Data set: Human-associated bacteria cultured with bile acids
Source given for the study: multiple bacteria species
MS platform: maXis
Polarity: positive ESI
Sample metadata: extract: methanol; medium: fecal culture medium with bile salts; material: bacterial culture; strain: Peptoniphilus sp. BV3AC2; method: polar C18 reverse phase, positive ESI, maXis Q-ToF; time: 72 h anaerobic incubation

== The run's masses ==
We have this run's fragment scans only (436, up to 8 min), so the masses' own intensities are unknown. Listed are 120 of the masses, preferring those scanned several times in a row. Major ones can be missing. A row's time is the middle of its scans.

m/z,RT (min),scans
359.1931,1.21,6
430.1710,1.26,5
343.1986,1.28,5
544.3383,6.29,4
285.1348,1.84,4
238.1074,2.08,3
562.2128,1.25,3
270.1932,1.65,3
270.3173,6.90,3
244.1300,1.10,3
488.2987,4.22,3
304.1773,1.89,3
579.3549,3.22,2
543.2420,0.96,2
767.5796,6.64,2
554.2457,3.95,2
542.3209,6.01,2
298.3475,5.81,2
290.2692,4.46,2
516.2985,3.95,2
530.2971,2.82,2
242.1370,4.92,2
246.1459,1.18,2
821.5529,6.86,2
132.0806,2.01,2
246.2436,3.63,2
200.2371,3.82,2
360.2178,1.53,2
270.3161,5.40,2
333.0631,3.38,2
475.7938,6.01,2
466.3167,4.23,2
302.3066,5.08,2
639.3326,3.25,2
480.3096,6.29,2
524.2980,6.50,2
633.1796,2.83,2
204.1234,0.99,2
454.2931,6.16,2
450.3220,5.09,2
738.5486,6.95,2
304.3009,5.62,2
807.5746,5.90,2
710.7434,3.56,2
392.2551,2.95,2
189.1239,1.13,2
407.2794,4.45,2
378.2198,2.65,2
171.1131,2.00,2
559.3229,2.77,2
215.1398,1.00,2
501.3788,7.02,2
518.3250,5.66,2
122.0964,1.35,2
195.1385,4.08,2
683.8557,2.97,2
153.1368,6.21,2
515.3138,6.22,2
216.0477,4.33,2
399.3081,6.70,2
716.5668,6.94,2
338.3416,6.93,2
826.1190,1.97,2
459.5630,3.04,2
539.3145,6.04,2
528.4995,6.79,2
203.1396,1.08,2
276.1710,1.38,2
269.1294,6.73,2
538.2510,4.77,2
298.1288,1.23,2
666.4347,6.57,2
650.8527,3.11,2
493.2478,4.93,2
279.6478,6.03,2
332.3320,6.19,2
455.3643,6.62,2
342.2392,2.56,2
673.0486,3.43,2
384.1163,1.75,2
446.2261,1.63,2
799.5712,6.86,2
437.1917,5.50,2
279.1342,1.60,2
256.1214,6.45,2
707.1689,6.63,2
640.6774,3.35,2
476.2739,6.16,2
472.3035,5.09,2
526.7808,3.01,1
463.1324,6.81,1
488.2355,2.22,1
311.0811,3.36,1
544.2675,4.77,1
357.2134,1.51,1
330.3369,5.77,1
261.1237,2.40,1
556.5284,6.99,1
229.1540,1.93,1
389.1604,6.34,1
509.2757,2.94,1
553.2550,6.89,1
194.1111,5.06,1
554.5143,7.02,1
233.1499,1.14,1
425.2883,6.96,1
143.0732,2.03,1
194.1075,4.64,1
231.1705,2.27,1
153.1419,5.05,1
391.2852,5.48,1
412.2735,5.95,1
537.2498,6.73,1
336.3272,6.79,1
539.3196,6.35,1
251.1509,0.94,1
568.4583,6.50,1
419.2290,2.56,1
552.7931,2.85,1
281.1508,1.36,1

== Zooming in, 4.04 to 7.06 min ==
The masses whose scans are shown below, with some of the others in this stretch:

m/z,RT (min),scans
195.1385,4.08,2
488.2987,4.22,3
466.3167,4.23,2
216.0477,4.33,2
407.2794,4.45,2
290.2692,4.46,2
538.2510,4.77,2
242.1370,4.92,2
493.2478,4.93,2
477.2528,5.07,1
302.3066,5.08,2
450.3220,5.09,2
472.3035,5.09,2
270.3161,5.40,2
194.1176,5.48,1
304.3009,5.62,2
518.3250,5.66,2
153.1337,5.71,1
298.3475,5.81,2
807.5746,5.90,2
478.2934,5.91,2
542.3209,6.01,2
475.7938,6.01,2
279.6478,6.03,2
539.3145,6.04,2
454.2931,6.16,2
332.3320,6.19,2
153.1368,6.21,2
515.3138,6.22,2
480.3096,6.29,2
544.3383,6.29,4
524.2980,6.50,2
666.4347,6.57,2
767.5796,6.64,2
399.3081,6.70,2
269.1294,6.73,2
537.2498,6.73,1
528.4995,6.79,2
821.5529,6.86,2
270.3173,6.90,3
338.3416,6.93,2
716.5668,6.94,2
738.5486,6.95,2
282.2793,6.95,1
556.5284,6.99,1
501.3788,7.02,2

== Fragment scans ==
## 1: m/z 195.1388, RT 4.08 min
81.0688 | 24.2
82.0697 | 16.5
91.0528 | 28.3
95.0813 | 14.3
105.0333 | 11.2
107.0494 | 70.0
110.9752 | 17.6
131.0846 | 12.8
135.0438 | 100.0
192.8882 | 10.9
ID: Ion formula C12H19O2+; adduct and structure open. A better scan would help confirm this.

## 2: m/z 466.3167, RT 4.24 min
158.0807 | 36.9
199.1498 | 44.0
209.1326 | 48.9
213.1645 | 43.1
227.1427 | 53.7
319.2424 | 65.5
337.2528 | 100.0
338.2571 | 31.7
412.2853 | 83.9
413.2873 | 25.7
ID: Putatively glycocholic acid (C26H43NO6, [M+H]+): CC12C(O)CC3C(C(O)CC4CC(O)CCC43C)C1CCC2C(C)CCC(=O)NCC(=O)O. Class: Lipids and lipid-like molecules > Steroids and steroid derivatives.
Assigned peaks: 158.0807 C7H12NO3+; 209.1326 C16H17+; 213.1645 C16H21+; 227.1427 C16H19O+; 319.2424 C24H31+; 337.2528 C24H33O+; 412.2853 C26H38NO3+ (loss of 3 H2O)

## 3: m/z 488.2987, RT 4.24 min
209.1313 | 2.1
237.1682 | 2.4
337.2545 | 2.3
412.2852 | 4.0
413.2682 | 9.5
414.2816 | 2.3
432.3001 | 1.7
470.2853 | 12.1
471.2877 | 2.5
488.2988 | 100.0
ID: Appears at about the same time as scan 2, and the two masses fit one molecule, C26H43NO6, as [M+H]+ there and [M+Na]+ here. [M+Na]+ of C26H43NO6; a weak lead is glycocholic acid, CC(CCC(=O)NCC(=O)O)C1CCC2C3C(O)CC4CC(O)CCC4(C)C3CC(O)C12C or something close to it. (p = 0.70). Class: Steroids and steroid derivatives.
Possible structures for C26H43NO6 [M+Na]+ (probability): glycocholic acid, CC(CCC(=O)NCC(=O)O)C1CCC2C3C(O)CC4CC(O)CCC4(C)C3CC(O)C12C: 0.11; CNC(=O)OC1CCC2(C)C(C1)CC(O)C1C2CC(O)C2(C)C(C(C)CCC(=O)O)CCC12: 0.05; CC(CCC(=O)NCC(=O)O)C1CCC2C3(O)CCC4CC(O)CCC4(C)C3CC(O)C12C: 0.04; glycohyocholic acid, CC(CCC(=O)NCC(=O)O)C1CCC2C3C(O)C(O)C4CC(O)CCC4(C)C3CCC12C: 0.04; CC(CCC(=O)NCC(=O)O)C1CCC2C3CC(O)C4CC(O)CCC4(C)C3CC(O)C12C: 0.04; none of these: 0.72
Assigned peaks: 209.1313 C16H17+; 237.1682 C11H25O5+; 412.2852 C26H38NO3+; 470.2853 C26H41NNaO5+ (loss of H2O); 488.2988 precursor

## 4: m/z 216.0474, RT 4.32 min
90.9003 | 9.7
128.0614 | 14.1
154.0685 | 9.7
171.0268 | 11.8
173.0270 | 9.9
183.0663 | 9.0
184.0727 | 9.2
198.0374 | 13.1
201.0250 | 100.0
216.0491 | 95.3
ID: Likely formula C12H9NOS ([M+H]+, ion C12H10NOS+). (p = 0.87).
Assigned peaks: 128.0614 C10H8+•; 171.0268 C11H7S+ (loss of CH3NO); 198.0374 C12H8NS+ (loss of H2O); 201.0250 C11H7NOS+•; 216.0491 precursor

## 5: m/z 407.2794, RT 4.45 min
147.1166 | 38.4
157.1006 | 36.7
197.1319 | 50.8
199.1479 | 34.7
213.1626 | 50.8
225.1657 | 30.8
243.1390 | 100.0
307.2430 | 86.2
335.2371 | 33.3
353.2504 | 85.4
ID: Likely 3-alpha-7-beta-12-keto, CC(CCC(=O)O)C1CCC2C3C(O)CC4CC(O)CCC4(C)C3CC(=O)C12C (C24H38O5, [M+H]+).

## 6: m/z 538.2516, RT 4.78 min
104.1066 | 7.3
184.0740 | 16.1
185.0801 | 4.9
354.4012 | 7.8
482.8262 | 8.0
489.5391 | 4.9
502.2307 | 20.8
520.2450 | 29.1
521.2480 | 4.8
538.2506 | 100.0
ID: Losses from the precursor: 2 H2O to 502.2307. By mass alone: 104.1066 C5H14NO+. Possible markers: 104.1066 (choline).

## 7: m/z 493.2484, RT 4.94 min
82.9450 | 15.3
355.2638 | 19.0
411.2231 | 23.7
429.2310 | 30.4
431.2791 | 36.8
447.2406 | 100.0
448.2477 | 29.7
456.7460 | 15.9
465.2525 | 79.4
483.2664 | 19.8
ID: Losses from the precursor: CO to 465.2525, CH2O2 to 447.2406, CH2O2 + H2O to 429.2310. Ranked ion formulas (unconfirmed): C24H37N4O5S+, score 0.10.

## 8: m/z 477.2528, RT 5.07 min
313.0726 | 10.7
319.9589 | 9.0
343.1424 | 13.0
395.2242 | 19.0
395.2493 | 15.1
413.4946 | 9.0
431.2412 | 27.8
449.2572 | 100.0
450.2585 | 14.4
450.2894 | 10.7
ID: Best ion formula, uncertain: C27H33N4O4+. A better scan would help confirm this. (p = 0.70).
Assigned peaks: 343.1424 C22H19N2O2+; 395.2242 C26H27N4+; 449.2572 C26H33N4O3+ (loss of CO)

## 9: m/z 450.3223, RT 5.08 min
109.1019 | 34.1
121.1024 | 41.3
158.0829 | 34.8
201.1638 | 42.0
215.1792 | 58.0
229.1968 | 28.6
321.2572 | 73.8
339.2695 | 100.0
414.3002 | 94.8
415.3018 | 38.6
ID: Likely Glycoursodeoxycholic acid, CC(CCC(=O)NCC(=O)O)C1CCC2C3C(O)CC4CC(O)CCC4(C)C3CCC12C (C26H43NO5, [M+H]+). (p = 0.80). Class: Steroids and steroid derivatives.
Possible structures for C26H43NO5 [M+H]+ (probability): Glycoursodeoxycholic acid, CC(CCC(=O)NCC(=O)O)C1CCC2C3C(O)CC4CC(O)CCC4(C)C3CCC12C: 0.80; glycodeoxycholic acid, CC(CCC(=O)NCC(=O)O)C1CCC2C3CCC4CC(O)CCC4(C)C3CC(O)C12C: 0.03; none of these: 0.17
Assigned peaks: 109.1019 C8H13+; 201.1638 C15H21+; 215.1792 C16H23+; 321.2572 C24H33+; 339.2695 C24H35O+; 414.3002 C26H40NO3+ (loss of 2 H2O)

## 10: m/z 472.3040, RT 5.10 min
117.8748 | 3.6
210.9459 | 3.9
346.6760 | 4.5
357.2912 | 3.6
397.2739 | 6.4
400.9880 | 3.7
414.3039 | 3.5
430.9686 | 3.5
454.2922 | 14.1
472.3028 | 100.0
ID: Elutes with scan 9, and together they fit one molecule, C26H43NO5, as [M+H]+ there and [M+Na]+ here. Without that clue: [M+Na]+ of C26H43NO5; a weak lead is glycodeoxycholic acid, CC(CCC(=O)NCC(=O)O)C1CCC2C3CCC4CC(O)CCC4(C)C3CC(O)C12C or something close to it.

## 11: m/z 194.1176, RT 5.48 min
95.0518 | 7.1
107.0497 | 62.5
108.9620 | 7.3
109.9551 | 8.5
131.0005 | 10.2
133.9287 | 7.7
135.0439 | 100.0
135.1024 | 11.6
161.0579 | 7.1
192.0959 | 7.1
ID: Ion formula C11H16NO2+; adduct and structure open. A better scan would help confirm this. (p = 0.98).
Assigned peaks: 107.0497 C7H7O+ (loss of C4H9NO); 135.0439 C8H7O2+ (loss of C3H9N)

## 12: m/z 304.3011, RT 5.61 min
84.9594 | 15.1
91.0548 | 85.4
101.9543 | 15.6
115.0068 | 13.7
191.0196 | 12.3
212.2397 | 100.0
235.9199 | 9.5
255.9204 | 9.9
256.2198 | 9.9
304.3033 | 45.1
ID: Best ion formula, uncertain: C21H38N+. Some main peaks are unassigned, so the spectrum may be mixed.

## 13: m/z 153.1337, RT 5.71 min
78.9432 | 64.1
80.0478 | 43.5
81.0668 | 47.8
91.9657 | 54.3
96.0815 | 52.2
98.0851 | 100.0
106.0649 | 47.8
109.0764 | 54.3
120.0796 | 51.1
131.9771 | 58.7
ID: Unknown.

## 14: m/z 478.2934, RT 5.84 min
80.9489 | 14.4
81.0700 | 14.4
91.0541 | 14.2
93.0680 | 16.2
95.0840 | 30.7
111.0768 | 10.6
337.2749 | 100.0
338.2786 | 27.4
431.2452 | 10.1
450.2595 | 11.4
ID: Best ion formula, uncertain: C23H45NO7P+. (p = 0.80).
Assigned peaks: 81.0700 C6H9+; 91.0541 C7H7+; 337.2749 C21H37O3+; 431.2452 C21H38NO6P+•; 450.2595 C21H41NO7P+ (loss of C2H4)

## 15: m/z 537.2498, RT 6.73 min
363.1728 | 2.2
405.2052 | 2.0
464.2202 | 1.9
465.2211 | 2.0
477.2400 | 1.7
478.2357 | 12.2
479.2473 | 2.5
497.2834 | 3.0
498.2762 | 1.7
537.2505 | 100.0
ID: Losses from the precursor: C5H8O4 to 405.2052. Ranked ion formulas (unconfirmed): C30H38N2O5P+, score 0.11.

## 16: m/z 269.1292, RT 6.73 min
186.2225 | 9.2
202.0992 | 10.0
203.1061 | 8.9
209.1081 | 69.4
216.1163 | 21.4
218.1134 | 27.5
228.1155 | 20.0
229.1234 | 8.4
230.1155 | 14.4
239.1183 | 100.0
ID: Best ion formula, uncertain: C16H17N2O2+. A better scan would help confirm this. (p = 0.76).
Assigned peaks: 203.1061 C13H15O2+ (loss of C3H2N2); 209.1081 C14H13N2+ (loss of C2H4O2); 228.1155 C15H16O2+•; 229.1234 C15H17O2+ (loss of CN2); 239.1183 C15H15N2O+ (loss of CH2O)

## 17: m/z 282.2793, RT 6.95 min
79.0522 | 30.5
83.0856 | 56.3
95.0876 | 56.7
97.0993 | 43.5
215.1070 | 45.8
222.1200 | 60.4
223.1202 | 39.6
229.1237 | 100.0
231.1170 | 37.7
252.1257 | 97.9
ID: Best ion formula, uncertain: C18H36NO+. May be an in-source fragment. Some main peaks are unassigned, so the spectrum may be mixed.

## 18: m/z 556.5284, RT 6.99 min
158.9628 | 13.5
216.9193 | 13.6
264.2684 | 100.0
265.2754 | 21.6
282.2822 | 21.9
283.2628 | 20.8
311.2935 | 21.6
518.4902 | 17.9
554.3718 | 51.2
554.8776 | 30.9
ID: Likely the lipid Cer 34:0;O3 (C34H69NO4, [M+H]+).

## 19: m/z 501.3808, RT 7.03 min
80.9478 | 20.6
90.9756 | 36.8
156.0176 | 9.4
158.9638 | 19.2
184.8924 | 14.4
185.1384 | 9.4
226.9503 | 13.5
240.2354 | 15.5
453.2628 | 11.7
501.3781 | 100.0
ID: No confident match or formula.

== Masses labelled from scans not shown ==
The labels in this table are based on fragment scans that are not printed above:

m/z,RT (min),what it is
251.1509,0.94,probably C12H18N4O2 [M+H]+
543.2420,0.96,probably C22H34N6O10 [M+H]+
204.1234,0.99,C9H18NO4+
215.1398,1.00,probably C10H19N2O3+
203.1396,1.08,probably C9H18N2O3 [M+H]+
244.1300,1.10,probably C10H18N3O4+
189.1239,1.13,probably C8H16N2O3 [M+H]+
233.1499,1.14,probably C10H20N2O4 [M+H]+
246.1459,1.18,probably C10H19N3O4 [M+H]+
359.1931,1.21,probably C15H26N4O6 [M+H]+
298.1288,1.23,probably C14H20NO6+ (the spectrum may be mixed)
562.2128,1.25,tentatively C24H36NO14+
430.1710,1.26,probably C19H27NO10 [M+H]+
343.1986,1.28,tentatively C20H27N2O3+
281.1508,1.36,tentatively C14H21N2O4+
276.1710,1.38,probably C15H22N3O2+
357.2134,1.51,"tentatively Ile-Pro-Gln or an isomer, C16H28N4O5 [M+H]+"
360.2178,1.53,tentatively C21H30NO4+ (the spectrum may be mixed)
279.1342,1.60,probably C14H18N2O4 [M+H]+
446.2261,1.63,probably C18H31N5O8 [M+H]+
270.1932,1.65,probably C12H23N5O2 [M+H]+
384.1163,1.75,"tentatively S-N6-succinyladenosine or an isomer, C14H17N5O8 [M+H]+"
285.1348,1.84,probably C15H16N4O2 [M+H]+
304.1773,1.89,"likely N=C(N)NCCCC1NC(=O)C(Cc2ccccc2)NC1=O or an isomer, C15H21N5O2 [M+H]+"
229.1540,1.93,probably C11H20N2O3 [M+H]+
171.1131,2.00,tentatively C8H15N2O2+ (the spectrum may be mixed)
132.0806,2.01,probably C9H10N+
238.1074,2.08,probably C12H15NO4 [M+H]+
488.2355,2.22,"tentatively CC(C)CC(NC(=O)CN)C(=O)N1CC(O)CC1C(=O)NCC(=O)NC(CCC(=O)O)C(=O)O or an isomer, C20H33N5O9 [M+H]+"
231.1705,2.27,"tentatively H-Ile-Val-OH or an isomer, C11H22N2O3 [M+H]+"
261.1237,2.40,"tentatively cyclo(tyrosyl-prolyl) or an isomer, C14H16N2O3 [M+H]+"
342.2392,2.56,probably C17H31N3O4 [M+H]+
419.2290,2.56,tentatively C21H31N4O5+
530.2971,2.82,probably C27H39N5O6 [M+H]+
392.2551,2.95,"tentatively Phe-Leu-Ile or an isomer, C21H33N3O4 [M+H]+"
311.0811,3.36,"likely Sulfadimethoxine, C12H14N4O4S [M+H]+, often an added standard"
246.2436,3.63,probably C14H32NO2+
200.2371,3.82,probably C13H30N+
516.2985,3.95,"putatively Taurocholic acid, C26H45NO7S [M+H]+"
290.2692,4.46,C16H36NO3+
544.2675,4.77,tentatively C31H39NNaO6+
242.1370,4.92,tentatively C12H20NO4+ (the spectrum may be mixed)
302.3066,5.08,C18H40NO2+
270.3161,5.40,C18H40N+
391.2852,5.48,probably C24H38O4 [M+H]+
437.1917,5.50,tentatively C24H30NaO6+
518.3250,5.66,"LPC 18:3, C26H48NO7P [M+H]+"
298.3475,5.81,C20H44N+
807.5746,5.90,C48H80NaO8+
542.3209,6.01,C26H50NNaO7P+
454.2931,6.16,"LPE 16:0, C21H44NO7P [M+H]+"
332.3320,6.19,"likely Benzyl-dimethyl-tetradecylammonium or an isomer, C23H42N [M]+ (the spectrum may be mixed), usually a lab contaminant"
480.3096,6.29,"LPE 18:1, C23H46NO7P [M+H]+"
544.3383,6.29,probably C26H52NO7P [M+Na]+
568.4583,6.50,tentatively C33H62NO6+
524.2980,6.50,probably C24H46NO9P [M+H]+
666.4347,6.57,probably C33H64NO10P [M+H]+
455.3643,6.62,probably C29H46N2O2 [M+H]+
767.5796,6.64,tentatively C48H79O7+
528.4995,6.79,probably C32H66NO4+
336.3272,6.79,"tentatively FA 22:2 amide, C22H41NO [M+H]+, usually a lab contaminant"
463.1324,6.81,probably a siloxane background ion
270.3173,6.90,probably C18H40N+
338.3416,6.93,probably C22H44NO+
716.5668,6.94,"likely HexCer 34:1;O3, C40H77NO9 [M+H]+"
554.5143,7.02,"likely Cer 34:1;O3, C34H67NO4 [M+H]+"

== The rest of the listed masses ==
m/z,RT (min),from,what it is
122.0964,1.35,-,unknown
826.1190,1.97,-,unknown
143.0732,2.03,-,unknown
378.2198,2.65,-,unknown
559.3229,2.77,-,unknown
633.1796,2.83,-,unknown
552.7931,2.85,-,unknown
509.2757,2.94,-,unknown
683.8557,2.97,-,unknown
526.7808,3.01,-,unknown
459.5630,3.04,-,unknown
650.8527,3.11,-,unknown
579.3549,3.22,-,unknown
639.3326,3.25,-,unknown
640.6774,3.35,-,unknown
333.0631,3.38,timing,"probably [M+Na]+ of the molecule that gives 311.0811 (likely Sulfadimethoxine), often an added standard"
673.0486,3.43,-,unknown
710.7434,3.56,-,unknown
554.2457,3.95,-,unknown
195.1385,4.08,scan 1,probably C12H19O2+
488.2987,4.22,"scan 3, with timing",probably [M+Na]+ of the molecule that gives 466.3167 (putatively glycocholic acid)
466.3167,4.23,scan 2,"putatively glycocholic acid, C26H43NO6 [M+H]+"
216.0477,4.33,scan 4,probably C12H9NOS [M+H]+
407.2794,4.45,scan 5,"likely 3-alpha-7-beta-12-keto, C24H38O5 [M+H]+"
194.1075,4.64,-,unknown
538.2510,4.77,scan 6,unknown
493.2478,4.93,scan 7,unknown
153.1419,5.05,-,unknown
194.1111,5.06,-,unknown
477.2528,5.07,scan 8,tentatively C27H33N4O4+
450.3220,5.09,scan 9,"likely Glycoursodeoxycholic acid, C26H43NO5 [M+H]+"
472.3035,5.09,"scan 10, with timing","tentatively glycodeoxycholic acid or an isomer, C26H43NO5 [M+Na]+, though it may just be [M+Na]+ of the molecule that gives 450.3220 (likely Glycoursodeoxycholic acid)"
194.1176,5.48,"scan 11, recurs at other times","probably C11H16NO2+ (perhaps background, or a peak's tail)"
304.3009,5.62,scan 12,tentatively C21H38N+ (the spectrum may be mixed)
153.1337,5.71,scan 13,unknown
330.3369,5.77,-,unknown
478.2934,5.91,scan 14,tentatively C23H45NO7P+
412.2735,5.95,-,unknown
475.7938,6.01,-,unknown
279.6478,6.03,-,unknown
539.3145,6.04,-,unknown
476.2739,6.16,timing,probably [M+Na]+ of the molecule that gives 454.2931 (LPE 16:0)
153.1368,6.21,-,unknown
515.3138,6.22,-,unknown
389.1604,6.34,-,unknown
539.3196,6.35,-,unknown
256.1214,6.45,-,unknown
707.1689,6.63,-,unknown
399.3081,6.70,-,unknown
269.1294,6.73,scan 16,tentatively C16H17N2O2+
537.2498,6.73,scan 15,unknown
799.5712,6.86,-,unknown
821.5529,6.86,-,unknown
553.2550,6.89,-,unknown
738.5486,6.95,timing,probably [M+Na]+ of the molecule that gives 716.5668 (likely HexCer 34:1;O3)
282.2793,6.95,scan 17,tentatively C18H36NO+ (the spectrum may be mixed)
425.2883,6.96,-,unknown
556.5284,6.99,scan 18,"likely Cer 34:0;O3, C34H69NO4 [M+H]+"
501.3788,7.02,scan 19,unknown

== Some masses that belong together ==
- At 3.36 min, 2 masses probably come from one molecule, likely Sulfadimethoxine (C12H14N4O4S), often an added standard: 311.0811 [M+H]+ and 333.0631 [M+Na]+.
- At 4.23 min, 2 masses probably come from one molecule, putatively glycocholic acid (C26H43NO6): 466.3167 [M+H]+ and 488.2987 [M+Na]+.
- At 6.16 min, 2 masses probably come from one molecule, LPE 16:0 (C21H44NO7P): 454.2931 [M+H]+ and 476.2739 [M+Na]+.
- At 6.94 min, 2 masses probably come from one molecule, likely HexCer 34:1;O3 (C40H77NO9): 716.5668 [M+H]+ and 738.5486 [M+Na]+.